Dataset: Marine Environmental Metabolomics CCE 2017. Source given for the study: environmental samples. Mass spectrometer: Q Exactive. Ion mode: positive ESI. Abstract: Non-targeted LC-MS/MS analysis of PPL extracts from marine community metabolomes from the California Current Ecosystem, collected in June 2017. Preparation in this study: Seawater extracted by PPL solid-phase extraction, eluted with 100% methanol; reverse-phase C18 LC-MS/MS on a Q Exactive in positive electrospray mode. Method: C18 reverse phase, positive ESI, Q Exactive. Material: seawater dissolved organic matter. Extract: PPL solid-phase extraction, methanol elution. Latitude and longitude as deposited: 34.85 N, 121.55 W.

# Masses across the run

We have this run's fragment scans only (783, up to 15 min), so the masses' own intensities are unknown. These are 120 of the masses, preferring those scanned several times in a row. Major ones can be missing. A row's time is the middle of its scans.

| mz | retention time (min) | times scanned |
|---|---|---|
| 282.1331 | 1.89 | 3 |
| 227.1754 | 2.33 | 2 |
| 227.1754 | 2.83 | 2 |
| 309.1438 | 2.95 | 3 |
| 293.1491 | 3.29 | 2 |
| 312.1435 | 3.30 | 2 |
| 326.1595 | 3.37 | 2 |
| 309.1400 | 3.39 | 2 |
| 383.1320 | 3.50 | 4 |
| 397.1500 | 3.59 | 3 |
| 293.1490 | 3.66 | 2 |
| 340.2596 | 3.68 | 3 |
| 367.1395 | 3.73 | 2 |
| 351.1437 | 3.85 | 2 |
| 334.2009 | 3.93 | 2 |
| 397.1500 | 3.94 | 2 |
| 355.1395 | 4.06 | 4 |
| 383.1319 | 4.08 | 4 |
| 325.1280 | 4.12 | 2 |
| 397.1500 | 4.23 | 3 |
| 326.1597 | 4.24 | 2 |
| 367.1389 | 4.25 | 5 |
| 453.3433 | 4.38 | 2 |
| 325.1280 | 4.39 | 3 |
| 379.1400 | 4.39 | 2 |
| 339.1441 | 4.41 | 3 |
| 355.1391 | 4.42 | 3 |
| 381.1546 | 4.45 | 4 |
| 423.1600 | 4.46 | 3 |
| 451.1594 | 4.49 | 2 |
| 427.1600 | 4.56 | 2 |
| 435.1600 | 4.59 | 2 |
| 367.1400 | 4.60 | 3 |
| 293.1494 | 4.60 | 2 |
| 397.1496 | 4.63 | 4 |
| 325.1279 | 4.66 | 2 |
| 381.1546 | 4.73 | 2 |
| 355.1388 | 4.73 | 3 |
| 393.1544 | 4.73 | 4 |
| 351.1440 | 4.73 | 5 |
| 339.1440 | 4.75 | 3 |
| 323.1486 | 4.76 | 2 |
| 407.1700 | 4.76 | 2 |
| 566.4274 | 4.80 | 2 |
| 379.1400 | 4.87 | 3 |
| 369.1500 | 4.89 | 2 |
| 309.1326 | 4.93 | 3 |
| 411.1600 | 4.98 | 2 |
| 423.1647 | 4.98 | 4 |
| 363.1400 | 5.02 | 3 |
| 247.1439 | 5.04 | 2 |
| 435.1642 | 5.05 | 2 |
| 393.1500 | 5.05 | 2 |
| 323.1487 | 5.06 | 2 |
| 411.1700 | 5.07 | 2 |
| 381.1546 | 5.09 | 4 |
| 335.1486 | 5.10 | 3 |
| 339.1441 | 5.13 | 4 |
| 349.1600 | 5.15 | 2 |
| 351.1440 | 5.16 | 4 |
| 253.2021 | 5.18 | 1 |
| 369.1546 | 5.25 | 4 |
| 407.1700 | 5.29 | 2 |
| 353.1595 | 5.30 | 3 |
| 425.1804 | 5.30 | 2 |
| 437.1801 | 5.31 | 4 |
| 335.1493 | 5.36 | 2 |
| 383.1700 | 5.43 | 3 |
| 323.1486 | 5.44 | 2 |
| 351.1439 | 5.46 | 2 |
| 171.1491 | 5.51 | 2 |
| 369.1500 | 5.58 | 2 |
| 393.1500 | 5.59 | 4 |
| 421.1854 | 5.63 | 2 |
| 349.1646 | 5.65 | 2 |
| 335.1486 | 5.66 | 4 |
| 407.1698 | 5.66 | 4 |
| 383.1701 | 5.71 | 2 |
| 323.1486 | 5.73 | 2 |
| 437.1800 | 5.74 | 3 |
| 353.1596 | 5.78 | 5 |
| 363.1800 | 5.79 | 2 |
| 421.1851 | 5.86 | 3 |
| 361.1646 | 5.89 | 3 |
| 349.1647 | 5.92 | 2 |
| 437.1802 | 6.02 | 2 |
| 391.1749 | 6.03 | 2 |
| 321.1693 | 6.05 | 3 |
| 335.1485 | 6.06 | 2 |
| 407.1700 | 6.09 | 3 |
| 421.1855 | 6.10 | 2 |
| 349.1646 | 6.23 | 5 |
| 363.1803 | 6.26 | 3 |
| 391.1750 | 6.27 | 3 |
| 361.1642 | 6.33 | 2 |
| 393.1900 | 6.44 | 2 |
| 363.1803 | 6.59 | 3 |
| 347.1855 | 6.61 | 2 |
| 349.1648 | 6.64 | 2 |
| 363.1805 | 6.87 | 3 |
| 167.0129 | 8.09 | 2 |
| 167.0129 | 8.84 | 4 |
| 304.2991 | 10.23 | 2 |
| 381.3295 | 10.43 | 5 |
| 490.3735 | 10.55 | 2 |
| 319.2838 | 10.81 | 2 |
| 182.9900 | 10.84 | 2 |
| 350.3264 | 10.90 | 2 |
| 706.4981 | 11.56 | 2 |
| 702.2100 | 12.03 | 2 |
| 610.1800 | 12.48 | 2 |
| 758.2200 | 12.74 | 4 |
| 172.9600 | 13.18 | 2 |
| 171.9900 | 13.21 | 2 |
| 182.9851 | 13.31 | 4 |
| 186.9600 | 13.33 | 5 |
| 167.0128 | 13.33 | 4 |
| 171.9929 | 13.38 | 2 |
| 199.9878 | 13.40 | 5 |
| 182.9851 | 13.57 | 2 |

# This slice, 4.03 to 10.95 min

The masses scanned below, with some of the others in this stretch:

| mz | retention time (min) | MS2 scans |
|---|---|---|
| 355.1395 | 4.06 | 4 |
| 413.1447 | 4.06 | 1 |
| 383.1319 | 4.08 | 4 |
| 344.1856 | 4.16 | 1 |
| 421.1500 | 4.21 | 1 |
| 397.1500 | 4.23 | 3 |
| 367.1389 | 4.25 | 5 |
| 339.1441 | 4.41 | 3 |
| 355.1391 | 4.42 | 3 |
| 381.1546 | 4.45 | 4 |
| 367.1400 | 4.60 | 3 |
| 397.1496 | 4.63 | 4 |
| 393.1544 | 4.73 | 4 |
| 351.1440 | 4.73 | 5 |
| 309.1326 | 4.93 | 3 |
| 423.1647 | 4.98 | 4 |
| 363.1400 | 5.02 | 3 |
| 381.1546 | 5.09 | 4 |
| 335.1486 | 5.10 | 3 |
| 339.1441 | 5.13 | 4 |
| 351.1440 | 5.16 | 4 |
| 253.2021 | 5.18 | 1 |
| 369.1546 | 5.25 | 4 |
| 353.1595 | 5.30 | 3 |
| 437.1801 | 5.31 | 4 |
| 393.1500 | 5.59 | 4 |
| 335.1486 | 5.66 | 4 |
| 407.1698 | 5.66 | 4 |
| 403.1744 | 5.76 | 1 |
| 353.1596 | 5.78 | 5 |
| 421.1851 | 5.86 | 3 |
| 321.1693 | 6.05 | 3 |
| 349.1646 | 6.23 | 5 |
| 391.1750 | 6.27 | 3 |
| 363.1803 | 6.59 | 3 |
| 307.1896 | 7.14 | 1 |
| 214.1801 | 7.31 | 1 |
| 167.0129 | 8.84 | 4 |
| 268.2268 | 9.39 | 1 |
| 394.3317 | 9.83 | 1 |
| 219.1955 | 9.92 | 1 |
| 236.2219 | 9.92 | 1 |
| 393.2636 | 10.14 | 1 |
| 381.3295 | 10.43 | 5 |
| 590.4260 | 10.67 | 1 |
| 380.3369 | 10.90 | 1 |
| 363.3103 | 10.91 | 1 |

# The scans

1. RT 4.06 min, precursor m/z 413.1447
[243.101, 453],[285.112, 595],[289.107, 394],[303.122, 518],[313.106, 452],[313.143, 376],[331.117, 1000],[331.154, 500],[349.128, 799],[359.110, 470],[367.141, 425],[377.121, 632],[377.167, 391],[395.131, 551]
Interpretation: C19H25O10+; most likely C19H24O10 as [M+H]+. No structure assigned.
Assigned peaks:
m/z 243.101 C15H15O3+
m/z 285.112 C17H17O4+
m/z 289.107 C16H17O5+
m/z 313.106 C18H17O5+
m/z 331.117 C18H19O6+
m/z 349.128 C18H21O7+ loss of CH2O2 + H2O

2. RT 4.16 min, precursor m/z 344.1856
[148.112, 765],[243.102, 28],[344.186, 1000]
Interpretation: Tentative composition C20H26NO4+.
Assigned peaks:
m/z 148.112 C10H14N+
m/z 344.186 C20H26NO4+ (precursor)

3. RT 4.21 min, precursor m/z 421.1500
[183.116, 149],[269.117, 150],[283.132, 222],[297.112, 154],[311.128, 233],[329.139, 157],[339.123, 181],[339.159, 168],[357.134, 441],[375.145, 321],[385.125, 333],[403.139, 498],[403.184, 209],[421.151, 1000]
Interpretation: The ion is C21H25O9+.
Assigned peaks:
m/z 183.116 C14H15+
m/z 269.117 C17H17O3+
m/z 297.112 C18H17O4+
m/z 311.128 C19H19O4+
m/z 329.139 C19H21O5+ loss of C2H4O4
m/z 339.123 C20H19O5+
m/z 357.134 C20H21O6+ loss of CH2O2 + H2O
m/z 375.145 C20H23O7+ loss of CH2O2
m/z 403.139 C21H23O8+ loss of H2O
m/z 421.151 C21H25O9+ (precursor)

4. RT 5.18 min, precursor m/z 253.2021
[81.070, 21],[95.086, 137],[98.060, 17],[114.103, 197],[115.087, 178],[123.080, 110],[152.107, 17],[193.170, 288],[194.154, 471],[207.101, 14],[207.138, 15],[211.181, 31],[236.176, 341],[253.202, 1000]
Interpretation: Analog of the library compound (C=CC(=O)NCCCCN=C(N)N); mass difference +68.0626, +C5H8. Ion C13H25N4O+, neutral C13H24N4O. The scaffold is a hypothesis.
Assigned peaks:
m/z 98.060 C5H8NO+
m/z 114.103 C5H12N3+
m/z 115.087 C5H11N2O+
m/z 123.080 C8H11O+
m/z 152.107 C9H14NO+
m/z 193.170 C12H21N2+ loss of CH4N2O
m/z 194.154 C12H20NO+ loss of CH5N3
m/z 211.181 C12H23N2O+ loss of CH2N2
m/z 236.176 C13H22N3O+ loss of NH3
m/z 253.202 C13H25N4O+ (precursor)

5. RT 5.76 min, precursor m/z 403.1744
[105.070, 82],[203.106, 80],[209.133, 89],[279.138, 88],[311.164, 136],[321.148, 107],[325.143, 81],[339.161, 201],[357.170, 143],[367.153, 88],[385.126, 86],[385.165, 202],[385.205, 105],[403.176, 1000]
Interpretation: The ion is C22H27O7+. This ion alone may not settle the call.
Assigned peaks:
m/z 105.070 C8H9+
m/z 203.106 C13H15O2+
m/z 209.133 C16H17+
m/z 279.138 C19H19O2+
m/z 311.164 C20H23O3+ loss of C2H4O4
m/z 321.148 C21H21O3+
m/z 325.143 C20H21O4+ loss of C2H6O3
m/z 357.170 C21H25O5+ loss of CH2O2
m/z 367.153 C22H23O5+ loss of 2 H2O
m/z 385.165 C22H25O6+ loss of H2O
m/z 403.176 C22H27O7+ (precursor)

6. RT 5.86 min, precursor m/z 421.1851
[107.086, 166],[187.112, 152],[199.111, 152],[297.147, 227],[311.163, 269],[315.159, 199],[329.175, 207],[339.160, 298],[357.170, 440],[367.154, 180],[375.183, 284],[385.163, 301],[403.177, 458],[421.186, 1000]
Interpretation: C22H29O8+; most likely C22H28O8 as [M+H]+. No structure assigned.
Assigned peaks:
m/z 107.086 C8H11+
m/z 187.112 C13H15O+
m/z 199.111 C14H15O+
m/z 311.163 C20H23O3+
m/z 315.159 C19H23O4+
m/z 329.175 C20H25O4+ loss of C2H4O4
m/z 339.160 C21H23O4+
m/z 357.170 C21H25O5+ loss of CH2O2 + H2O
m/z 367.154 C22H23O5+ loss of 3 H2O
m/z 385.163 C22H25O6+ loss of 2 H2O
m/z 403.177 C22H27O7+ loss of H2O
m/z 421.186 C22H29O8+ (precursor)

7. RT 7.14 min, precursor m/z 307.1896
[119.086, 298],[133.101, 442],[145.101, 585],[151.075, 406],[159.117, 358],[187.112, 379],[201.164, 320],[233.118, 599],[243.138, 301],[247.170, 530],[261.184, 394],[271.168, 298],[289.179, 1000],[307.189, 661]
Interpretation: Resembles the [M+H]+ spectrum of parthenolide (C=C1C(=O)OC2C1CCC(C)=CCCC1(C)OC21, m/z 249.1485); the precursor differs by +C3H6O. Formula C18H26O4, [M+H]+. Treat the relationship as a lead only.
Assigned peaks:
m/z 119.086 C9H11+
m/z 133.101 C10H13+
m/z 145.101 C11H13+
m/z 151.075 C9H11O2+
m/z 159.117 C12H15+
m/z 187.112 C13H15O+
m/z 233.118 C14H17O3+ loss of C4H10O
m/z 247.170 C16H23O2+ loss of C2H4O2
m/z 261.184 C17H25O2+ loss of CH2O2
m/z 289.179 C18H25O3+ loss of H2O
m/z 307.189 C18H27O4+ (precursor)

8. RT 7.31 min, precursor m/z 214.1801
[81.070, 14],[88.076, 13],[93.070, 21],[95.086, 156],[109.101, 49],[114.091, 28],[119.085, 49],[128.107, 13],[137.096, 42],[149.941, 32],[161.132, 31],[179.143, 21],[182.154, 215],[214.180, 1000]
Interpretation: The ion is C12H24NO2+.
Assigned peaks:
m/z 81.070 C6H9+
m/z 88.076 C4H10NO+
m/z 93.070 C7H9+
m/z 95.086 C7H11+
m/z 109.101 C8H13+
m/z 114.091 C6H12NO+
m/z 119.085 C9H11+
m/z 128.107 C7H14NO+ loss of C5H10O
m/z 137.096 C9H13O+
m/z 161.132 C12H17+ loss of 2 H2O + NH3
m/z 179.143 C12H19O+ loss of H2O + NH3
m/z 182.154 C11H20NO+ loss of CH4O
m/z 214.180 C12H24NO2+ (precursor)

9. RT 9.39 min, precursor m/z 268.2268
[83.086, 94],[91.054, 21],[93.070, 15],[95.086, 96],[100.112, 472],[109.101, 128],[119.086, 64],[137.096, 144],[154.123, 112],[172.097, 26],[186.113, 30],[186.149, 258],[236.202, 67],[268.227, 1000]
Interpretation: The ion is C16H30NO2+.
Assigned peaks:
m/z 83.086 C6H11+
m/z 91.054 C7H7+
m/z 95.086 C7H11+
m/z 100.112 C6H14N+
m/z 109.101 C8H13+
m/z 119.086 C9H11+
m/z 137.096 C9H13O+
m/z 154.123 C9H16NO+
m/z 186.149 C10H20NO2+ loss of C6H10
m/z 236.202 C15H26NO+ loss of CH4O
m/z 268.227 C16H30NO2+ (precursor)

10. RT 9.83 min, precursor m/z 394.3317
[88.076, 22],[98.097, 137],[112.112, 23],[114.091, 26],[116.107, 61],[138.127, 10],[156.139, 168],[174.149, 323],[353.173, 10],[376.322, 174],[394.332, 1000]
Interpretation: C24H44NO3+; most likely C24H43NO3 as [M+H]+. No structure assigned.
Assigned peaks:
m/z 88.076 C4H10NO+
m/z 98.097 C6H12N+
m/z 112.112 C7H14N+
m/z 114.091 C6H12NO+
m/z 116.107 C6H14NO+
m/z 156.139 C9H18NO+
m/z 174.149 C9H20NO2+
m/z 376.322 C24H42NO2+ loss of H2O
m/z 394.332 C24H44NO3+ (precursor)

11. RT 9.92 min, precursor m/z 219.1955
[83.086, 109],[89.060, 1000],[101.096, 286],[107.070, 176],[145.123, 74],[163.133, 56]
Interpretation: The ion is C12H27O3+. Likely class: Organooxygen compounds.
Assigned peaks:
m/z 83.086 C6H11+
m/z 101.096 C6H13O+
m/z 107.070 C4H11O3+
m/z 145.123 C8H17O2+ loss of C4H10O
m/z 163.133 C8H19O3+ loss of C4H8

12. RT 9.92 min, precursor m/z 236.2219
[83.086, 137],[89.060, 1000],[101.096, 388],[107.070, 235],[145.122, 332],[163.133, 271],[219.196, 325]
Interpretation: [M+NH4]+ of C12H26O3, probably 1-[2-(2-butoxyethoxy)ethoxy]butane, CCCCOCCOCCOCCCC. Likely class: Organooxygen compounds.
Assigned peaks:
m/z 83.086 C6H11+
m/z 101.096 C6H13O+ (*CCOCCCC)
m/z 107.070 C4H11O3+
m/z 163.133 C8H19O3+ (*OCCOCCOCCCC)
m/z 219.196 C12H27O3+ loss of NH3
Structure candidates for C12H26O3 [M+NH4]+, most likely first:
0.80 1-[2-(2-butoxyethoxy)ethoxy]butane, CCCCOCCOCCOCCCC
0.20 none of these

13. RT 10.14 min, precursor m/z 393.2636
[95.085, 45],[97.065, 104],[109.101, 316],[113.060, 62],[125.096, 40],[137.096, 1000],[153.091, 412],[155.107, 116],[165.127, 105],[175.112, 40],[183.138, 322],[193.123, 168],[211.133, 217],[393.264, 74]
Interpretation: The ion is C23H37O5+.
Assigned peaks:
m/z 95.085 C7H11+
m/z 97.065 C6H9O+
m/z 109.101 C8H13+
m/z 113.060 C6H9O2+
m/z 125.096 C8H13O+
m/z 137.096 C9H13O+
m/z 153.091 C9H13O2+
m/z 155.107 C9H15O2+
m/z 165.127 C11H17O+
m/z 183.138 C11H19O2+
m/z 193.123 C12H17O2+
m/z 211.133 C12H19O3+
m/z 393.264 C23H37O5+ (precursor)

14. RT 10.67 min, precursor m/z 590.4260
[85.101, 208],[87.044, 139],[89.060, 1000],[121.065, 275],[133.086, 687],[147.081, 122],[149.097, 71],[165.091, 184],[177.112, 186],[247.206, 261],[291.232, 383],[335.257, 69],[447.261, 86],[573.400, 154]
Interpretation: The ion is C31H60NO9+. Likely class: Phenol ethers.
Assigned peaks:
m/z 85.101 C6H13+
m/z 87.044 C4H7O2+
m/z 121.065 C8H9O+
m/z 147.081 C10H11O+
m/z 149.097 C10H13O+
m/z 165.091 C10H13O2+
m/z 247.206 C17H27O+
m/z 291.232 C19H31O2+
m/z 447.261 C22H39O9+
m/z 573.400 C31H57O9+ loss of NH3

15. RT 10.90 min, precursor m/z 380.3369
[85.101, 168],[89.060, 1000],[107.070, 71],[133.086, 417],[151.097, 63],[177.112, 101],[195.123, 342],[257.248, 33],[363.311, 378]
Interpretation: Likely 3,6,9,12-Tetraoxatetracosan-1-ol, CCCCCCCCCCCCOCCOCCOCCOCCO or a close isomer (C20H42O5, [M+NH4]+). Likely class: Organooxygen compounds.
Assigned peaks:
m/z 85.101 C6H13+
m/z 107.070 C4H11O3+
m/z 151.097 C6H15O4+
m/z 195.123 C8H19O5+
m/z 363.311 C20H43O5+ loss of NH3

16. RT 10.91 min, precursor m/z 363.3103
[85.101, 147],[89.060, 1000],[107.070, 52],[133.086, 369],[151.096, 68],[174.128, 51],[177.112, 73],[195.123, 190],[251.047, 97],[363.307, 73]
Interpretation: Appears at about the same time as scan 15, and the two masses fit one molecule, C20H42O5, as [M+NH4]+ there and [M+H]+ here. So this ion is probably C20H43O5+.
Assigned peaks:
m/z 85.101 C6H13+
m/z 107.070 C4H11O3+
m/z 151.096 C6H15O4+
m/z 195.123 C8H19O5+
m/z 363.307 C20H43O5+ (precursor)

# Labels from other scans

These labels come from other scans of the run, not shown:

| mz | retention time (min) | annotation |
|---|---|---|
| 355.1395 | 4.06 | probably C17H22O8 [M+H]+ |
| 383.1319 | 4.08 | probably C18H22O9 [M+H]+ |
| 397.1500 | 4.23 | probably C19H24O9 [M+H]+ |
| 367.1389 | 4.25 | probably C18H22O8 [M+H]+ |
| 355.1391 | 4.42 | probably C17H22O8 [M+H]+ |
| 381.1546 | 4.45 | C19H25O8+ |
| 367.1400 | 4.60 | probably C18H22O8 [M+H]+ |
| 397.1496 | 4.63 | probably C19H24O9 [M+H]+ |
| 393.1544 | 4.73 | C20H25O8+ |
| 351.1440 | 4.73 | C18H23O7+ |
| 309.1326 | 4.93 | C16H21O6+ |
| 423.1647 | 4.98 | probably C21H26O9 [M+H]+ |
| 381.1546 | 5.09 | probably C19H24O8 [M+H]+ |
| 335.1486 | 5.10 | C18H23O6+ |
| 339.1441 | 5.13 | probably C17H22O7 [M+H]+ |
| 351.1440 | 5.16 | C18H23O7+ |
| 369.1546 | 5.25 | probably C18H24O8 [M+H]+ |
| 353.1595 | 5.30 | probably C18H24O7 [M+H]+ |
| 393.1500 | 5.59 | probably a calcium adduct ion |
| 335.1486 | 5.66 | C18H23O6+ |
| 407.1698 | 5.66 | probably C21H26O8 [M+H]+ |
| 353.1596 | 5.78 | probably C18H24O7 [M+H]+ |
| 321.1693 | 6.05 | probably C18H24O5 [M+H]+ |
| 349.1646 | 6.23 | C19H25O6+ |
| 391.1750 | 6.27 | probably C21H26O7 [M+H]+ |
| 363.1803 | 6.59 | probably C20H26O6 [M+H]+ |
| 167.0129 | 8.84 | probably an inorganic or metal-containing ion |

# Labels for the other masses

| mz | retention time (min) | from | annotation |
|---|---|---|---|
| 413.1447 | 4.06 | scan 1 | probably C19H24O10 [M+H]+ |
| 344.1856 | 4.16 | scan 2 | tentatively C20H26NO4+ |
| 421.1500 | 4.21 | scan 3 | C21H25O9+ |
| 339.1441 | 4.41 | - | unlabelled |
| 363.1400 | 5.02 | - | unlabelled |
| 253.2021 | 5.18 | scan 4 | C13H25N4O+ |
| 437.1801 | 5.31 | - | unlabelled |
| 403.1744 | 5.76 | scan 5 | probably C22H27O7+ |
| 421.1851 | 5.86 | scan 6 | probably C22H28O8 [M+H]+ |
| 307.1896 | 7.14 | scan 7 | probably C18H26O4 [M+H]+ |
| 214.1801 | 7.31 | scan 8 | C12H24NO2+ |
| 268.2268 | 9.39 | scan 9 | C16H30NO2+ |
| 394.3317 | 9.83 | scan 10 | probably C24H43NO3 [M+H]+ |
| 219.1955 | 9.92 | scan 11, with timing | probably [M+H]+ of the molecule that gives 236.2219 (likely 1-[2-(2-butoxyethoxy)ethoxy]butane), usually a lab contaminant |
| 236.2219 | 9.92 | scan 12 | likely 1-[2-(2-butoxyethoxy)ethoxy]butane, C12H26O3 [M+NH4]+, usually a lab contaminant |
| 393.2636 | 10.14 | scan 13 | C23H37O5+ |
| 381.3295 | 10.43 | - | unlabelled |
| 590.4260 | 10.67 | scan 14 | C31H60NO9+, in a PEG-type series, so probably a contaminant |
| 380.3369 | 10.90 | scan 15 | likely 3,6,9,12-Tetraoxatetracosan-1-ol or an isomer, C20H42O5 [M+NH4]+, usually a lab contaminant |
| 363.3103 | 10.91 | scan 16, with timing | probably [M+H]+ of the molecule that gives 380.3369 (likely 3,6,9,12-Tetraoxatetracosan-1-ol or an isomer), usually a lab contaminant |

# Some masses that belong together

- At 9.92 min, 2 masses probably come from one molecule, likely 1-[2-(2-butoxyethoxy)ethoxy]butane (C12H26O3), usually a lab contaminant: 236.2219 [M+NH4]+ and 219.1955 [M+H]+.
- At 10.90 min, 2 masses probably come from one molecule, likely 3,6,9,12-Tetraoxatetracosan-1-ol or an isomer (C20H42O5), usually a lab contaminant: 380.3369 [M+NH4]+ and 363.3103 [M+H]+.